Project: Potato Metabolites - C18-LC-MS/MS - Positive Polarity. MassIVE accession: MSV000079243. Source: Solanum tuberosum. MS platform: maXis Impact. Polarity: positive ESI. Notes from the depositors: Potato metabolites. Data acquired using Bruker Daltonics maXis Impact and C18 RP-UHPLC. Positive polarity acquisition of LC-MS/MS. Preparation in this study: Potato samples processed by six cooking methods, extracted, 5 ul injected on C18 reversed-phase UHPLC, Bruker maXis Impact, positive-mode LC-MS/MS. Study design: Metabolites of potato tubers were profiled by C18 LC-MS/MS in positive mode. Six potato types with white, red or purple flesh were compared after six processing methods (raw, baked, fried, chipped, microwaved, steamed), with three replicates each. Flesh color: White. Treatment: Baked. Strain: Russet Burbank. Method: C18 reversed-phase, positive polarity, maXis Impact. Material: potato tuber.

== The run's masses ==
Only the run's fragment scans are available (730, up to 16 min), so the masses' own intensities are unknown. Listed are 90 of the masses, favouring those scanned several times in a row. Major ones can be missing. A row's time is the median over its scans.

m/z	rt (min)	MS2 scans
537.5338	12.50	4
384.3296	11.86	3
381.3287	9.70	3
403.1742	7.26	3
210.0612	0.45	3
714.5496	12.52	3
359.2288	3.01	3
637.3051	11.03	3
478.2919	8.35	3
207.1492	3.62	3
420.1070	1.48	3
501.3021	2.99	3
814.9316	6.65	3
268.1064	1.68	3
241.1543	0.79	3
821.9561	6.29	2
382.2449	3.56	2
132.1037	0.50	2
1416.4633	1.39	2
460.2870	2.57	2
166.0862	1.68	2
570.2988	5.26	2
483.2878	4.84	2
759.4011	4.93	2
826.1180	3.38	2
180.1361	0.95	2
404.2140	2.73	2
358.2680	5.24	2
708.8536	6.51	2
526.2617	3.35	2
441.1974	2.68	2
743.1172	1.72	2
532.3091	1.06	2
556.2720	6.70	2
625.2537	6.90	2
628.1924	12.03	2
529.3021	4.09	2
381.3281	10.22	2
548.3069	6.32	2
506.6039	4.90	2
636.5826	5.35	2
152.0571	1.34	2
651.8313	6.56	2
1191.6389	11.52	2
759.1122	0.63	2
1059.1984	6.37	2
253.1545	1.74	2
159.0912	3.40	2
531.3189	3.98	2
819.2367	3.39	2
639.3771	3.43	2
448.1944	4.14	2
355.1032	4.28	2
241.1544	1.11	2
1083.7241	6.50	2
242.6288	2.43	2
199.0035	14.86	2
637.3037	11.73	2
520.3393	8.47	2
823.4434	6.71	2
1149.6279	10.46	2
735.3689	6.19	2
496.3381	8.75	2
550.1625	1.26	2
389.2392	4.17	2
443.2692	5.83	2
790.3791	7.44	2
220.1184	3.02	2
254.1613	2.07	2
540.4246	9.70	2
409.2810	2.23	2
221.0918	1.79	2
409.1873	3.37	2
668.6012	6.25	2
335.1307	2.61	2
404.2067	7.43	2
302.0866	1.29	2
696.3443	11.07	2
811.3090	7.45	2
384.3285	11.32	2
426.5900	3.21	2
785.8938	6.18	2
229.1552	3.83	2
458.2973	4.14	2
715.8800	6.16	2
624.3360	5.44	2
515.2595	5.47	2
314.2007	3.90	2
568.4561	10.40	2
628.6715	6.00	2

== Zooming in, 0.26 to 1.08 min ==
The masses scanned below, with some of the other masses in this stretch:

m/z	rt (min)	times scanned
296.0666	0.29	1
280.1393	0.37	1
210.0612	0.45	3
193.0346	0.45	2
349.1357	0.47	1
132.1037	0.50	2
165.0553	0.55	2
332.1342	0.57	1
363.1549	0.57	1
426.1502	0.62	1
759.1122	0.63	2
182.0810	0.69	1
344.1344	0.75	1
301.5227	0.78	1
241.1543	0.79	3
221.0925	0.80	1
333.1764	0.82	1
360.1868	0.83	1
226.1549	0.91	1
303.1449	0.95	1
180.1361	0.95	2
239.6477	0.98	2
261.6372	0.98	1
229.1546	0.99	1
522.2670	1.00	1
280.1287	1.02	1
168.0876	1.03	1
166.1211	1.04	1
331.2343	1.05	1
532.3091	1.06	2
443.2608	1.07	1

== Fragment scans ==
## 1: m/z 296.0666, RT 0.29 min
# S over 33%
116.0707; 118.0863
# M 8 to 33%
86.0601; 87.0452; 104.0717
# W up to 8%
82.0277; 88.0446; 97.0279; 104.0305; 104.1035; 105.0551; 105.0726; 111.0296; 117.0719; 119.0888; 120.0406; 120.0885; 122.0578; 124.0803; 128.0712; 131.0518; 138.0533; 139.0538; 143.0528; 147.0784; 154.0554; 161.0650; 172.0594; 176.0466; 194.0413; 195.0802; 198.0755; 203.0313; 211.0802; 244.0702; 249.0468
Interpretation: Fragments with one fitting formula: 118.0863 C5H12NO2+, 116.0707 C5H10NO2+, 104.0717 C4H10NO2+, 87.0452 C4H7O2+, 86.0601 C4H8NO+.

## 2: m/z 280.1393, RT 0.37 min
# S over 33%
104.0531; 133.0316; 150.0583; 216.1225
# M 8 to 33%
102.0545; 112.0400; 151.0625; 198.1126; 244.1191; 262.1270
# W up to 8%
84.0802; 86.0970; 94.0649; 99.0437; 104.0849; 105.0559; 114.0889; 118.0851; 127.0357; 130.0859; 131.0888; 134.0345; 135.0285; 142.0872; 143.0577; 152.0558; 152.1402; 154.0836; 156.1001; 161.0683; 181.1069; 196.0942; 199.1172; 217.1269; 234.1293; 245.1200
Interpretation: Ion formula probably C11H22NO7+. Much of the strong signal is not assigned to this ion.

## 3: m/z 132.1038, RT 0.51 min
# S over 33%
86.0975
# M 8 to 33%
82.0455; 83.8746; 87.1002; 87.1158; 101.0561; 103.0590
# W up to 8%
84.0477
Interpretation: Mass differences fit CH2O2 to 86.0975. Fragments with one fitting formula: 86.0975 C5H12N+.

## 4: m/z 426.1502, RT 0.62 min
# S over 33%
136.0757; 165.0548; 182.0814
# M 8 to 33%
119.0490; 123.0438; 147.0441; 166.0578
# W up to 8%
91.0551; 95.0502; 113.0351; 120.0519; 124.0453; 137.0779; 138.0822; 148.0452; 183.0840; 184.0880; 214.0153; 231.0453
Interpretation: Formula candidates: C18H24N3O9+, score 0.30.

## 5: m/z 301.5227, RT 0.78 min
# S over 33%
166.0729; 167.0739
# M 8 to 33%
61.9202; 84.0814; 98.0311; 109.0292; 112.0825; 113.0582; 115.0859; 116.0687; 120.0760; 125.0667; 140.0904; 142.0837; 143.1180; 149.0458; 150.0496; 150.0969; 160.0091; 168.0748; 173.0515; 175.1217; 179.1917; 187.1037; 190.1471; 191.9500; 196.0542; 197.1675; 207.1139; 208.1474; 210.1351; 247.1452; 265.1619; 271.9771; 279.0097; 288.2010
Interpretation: Fragments with one fitting formula: 84.0814 C5H10N+.

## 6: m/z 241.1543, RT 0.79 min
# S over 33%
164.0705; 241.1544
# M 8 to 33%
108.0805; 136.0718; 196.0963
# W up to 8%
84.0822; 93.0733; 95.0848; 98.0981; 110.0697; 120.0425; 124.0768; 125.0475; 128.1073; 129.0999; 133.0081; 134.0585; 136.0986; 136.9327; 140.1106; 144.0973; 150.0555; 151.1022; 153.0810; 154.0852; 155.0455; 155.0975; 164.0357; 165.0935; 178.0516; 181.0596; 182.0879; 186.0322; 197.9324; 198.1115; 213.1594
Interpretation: Ion formula probably C12H21N2O3+. This scan alone may not settle the call.

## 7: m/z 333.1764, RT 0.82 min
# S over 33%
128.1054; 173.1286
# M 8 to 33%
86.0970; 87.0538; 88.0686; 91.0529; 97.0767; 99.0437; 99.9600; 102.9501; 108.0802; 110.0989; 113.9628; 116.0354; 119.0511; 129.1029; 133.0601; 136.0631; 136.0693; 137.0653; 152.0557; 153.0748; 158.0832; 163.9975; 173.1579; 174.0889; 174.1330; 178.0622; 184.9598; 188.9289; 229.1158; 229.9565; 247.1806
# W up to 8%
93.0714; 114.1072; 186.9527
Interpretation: Fragments with one fitting formula: 97.0767 C5H9N2+, 86.0970 C5H12N+.

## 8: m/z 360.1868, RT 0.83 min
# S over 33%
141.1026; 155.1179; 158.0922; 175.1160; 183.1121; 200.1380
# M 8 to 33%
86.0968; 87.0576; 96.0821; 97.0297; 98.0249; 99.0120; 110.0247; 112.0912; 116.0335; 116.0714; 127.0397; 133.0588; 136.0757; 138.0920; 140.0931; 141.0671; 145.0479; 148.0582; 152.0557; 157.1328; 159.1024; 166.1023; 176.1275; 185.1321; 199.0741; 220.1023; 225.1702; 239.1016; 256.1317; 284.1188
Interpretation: Fragments with one fitting formula: 116.0714 C5H10NO2+, 116.0335 C4H6NO3+, 110.0247 C5H4NO2+, 98.0249 C4H4NO2+, 97.0297 C5H5O2+, 96.0821 C6H10N+, 86.0968 C5H12N+.

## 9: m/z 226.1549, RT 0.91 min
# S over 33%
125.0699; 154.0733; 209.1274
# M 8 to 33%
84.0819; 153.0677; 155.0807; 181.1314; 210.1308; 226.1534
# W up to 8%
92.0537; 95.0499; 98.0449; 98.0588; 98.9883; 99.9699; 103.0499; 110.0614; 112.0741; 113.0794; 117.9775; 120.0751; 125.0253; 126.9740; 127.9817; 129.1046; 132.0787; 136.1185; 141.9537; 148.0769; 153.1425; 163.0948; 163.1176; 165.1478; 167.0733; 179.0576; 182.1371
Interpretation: Likely formula C11H19N3O2 ([M+H]+, ion C11H20N3O2+).
Peak formulas, by exact mass:
84.0819 C5H10N+
95.0499 C6H7O+
98.0588 C5H8NO+
110.0614 C6H8NO+
125.0699 C6H9N2O+
148.0769 C9H10NO+
155.0807 C7H11N2O2+ loss of C4H9N
209.1274 C11H17N2O2+ loss of NH3
226.1534 C11H20N3O2+ (precursor)
Chance of each structure for C11H19N3O2 [M+H]+:
0.39 NCCCCC1NC(=O)C2CCCN2C1=O
0.61 something else

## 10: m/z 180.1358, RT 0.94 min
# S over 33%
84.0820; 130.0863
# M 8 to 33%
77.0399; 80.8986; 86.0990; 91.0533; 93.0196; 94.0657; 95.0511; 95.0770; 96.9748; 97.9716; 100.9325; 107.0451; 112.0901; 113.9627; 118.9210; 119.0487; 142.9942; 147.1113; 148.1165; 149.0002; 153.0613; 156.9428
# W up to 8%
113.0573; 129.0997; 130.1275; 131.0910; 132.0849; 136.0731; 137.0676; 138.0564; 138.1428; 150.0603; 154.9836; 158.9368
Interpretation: Fragments with one fitting formula: 84.0820 C5H10N+.

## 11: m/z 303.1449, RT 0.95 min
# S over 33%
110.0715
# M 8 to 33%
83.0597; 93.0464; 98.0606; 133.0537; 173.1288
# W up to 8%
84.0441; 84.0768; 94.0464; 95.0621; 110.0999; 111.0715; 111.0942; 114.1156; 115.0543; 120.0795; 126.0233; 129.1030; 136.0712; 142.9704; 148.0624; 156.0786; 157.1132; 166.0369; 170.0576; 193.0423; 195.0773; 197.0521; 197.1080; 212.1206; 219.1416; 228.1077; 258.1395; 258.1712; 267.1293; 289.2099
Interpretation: Ion formula probably C15H19N4O3+.
Peak formulas, by exact mass:
83.0597 C4H7N2+
84.0441 C4H6NO+
98.0606 C5H8NO+
110.0715 C5H8N3+
115.0543 C9H7+
136.0712 C3H10N3O3+
195.0773 C9H11N2O3+
197.1080 C13H13N2+
Chance of each structure for C15H18N4O3 [M+H]+:
0.39 Histidinyl-Phenylalanine, NC(Cc1cnc[nH]1)C(=O)NC(Cc1ccccc1)C(=O)O
0.04 Phe-his, NC(Cc1ccccc1)C(=O)NC(Cc1cnc[nH]1)C(=O)O
0.57 something else

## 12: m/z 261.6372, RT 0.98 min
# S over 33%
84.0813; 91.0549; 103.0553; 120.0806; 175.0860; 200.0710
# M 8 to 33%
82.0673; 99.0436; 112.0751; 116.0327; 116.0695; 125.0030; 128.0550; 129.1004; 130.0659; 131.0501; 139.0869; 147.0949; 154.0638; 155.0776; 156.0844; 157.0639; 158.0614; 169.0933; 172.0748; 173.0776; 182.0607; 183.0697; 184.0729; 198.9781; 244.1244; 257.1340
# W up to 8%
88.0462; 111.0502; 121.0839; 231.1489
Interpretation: Unassigned.

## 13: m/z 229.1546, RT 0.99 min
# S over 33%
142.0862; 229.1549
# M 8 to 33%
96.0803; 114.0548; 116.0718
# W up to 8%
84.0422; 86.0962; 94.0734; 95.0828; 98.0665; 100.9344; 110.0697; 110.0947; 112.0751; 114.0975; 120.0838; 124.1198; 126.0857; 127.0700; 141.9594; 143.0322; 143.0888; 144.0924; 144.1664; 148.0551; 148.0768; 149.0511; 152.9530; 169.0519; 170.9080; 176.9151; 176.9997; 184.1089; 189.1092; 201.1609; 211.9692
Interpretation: Likely formula C11H20N2O3 ([M+H]+, ion C11H21N2O3+).
Peak formulas, by exact mass:
86.0962 C5H12N+
96.0803 C6H10N+
112.0751 C6H10NO+
114.0548 C5H8NO2+
116.0718 C5H10NO2+
142.0862 C7H12NO2+ loss of C4H9NO
148.0768 C9H10NO+
229.1549 C11H21N2O3+ (precursor)

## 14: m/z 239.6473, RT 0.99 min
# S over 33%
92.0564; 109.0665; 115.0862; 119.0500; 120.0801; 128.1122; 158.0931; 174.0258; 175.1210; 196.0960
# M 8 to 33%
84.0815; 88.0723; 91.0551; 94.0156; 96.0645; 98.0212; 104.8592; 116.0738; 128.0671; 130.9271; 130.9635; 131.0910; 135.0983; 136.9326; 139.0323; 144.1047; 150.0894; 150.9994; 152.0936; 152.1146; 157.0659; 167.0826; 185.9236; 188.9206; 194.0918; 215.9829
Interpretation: Not annotated.

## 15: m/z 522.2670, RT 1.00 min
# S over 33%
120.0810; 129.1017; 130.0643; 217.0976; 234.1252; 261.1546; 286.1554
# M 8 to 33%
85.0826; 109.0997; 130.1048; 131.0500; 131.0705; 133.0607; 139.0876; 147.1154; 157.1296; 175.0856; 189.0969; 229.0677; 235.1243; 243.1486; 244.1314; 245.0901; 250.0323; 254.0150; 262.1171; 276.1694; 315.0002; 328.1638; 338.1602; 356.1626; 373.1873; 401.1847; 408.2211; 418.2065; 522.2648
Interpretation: Fragments with one fitting formula: 139.0876 C7H11N2O+.

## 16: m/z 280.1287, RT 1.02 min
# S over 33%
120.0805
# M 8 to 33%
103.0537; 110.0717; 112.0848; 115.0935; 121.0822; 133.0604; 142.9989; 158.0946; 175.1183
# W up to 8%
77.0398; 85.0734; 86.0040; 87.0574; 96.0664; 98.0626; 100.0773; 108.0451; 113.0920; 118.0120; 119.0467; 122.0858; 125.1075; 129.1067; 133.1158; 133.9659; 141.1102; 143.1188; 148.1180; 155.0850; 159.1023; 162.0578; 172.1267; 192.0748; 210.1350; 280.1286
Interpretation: Likely formula C13H17N3O4 ([M+H]+, ion C13H18N3O4+). This scan alone may not settle the call.
Peak formulas, by exact mass:
77.0398 C6H5+
103.0537 C8H7+
108.0451 C6H6NO+
110.0717 C5H8N3+
125.1075 C7H13N2+
133.0604 C4H9N2O3+
143.1188 C7H15N2O+
155.0850 C12H11+
159.1023 C8H15O3+
280.1286 C13H18N3O4+ (precursor)
Chance of each structure for C13H17N3O4 [M+H]+:
0.14 Phe-Asn, NC(=O)CC(NC(=O)C(N)Cc1ccccc1)C(=O)O
0.05 Phe-Gly-Gly, NC(Cc1ccccc1)C(=O)NCC(=O)NCC(=O)O
0.81 something else

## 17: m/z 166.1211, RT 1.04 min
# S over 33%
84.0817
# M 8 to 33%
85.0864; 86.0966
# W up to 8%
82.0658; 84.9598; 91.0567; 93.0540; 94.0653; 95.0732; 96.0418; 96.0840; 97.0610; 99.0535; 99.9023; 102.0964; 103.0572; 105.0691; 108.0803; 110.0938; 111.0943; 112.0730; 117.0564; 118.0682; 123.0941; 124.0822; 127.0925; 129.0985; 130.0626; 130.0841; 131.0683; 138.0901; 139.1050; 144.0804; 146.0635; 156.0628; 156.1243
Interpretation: Fragments with one fitting formula: 86.0966 C5H12N+, 84.0817 C5H10N+.

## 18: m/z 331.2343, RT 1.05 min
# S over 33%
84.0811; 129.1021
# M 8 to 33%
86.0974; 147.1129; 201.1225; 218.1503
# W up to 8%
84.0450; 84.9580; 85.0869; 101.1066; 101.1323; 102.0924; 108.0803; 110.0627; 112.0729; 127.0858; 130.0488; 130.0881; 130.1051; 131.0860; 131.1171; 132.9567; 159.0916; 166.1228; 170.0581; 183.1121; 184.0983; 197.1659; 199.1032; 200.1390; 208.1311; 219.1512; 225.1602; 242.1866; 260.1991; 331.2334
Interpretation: Tentatively Lys-Leu-Ala, CC(C)CC(NC(=O)C(N)CCCCN)C(=O)NC(C)C(=O)O or a related isomer (C15H30N4O4, [M+H]+).
Peak formulas, by exact mass:
84.0811 C5H10N+
86.0974 C5H12N+
147.1129 C6H15N2O2+
201.1225 C9H17N2O3+
218.1503 C9H20N3O3+
242.1866 C12H24N3O2+ loss of C3H7NO2
331.2334 C15H31N4O4+ (precursor)

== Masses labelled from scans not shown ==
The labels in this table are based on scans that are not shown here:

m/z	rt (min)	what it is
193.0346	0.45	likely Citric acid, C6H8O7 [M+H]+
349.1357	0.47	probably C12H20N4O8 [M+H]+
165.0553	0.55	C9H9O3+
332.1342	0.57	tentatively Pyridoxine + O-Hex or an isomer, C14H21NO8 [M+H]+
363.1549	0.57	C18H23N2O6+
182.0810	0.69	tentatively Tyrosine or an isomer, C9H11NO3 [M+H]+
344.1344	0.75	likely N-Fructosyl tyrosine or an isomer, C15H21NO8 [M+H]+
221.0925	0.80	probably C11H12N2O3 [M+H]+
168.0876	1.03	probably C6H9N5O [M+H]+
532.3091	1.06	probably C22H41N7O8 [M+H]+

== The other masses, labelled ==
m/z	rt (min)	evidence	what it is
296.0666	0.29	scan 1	unlabelled
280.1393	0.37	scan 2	tentatively C11H22NO7+ (the spectrum may be mixed)
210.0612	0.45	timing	probably [M+NH4]+ of the molecule that gives 193.0346 (likely Citric acid)
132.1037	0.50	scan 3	unlabelled
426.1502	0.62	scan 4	unlabelled
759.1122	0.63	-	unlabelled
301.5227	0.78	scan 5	unlabelled
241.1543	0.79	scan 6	tentatively C12H21N2O3+
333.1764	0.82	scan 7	unlabelled
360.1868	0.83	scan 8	unlabelled
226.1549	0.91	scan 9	probably C11H19N3O2 [M+H]+
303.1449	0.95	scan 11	tentatively C15H19N4O3+
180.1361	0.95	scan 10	unlabelled
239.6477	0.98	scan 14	unlabelled
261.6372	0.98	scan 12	unlabelled
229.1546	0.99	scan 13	probably C11H20N2O3 [M+H]+
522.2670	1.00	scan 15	unlabelled
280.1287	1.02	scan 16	probably C13H17N3O4 [M+H]+
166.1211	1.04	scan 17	unlabelled
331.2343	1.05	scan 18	tentatively Lys-Leu-Ala or an isomer, C15H30N4O4 [M+H]+
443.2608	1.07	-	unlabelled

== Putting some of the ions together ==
- At 0.45 min, 2 masses probably come from one molecule, likely Citric acid (C6H8O7): 193.0346 [M+H]+ and 210.0612 [M+NH4]+.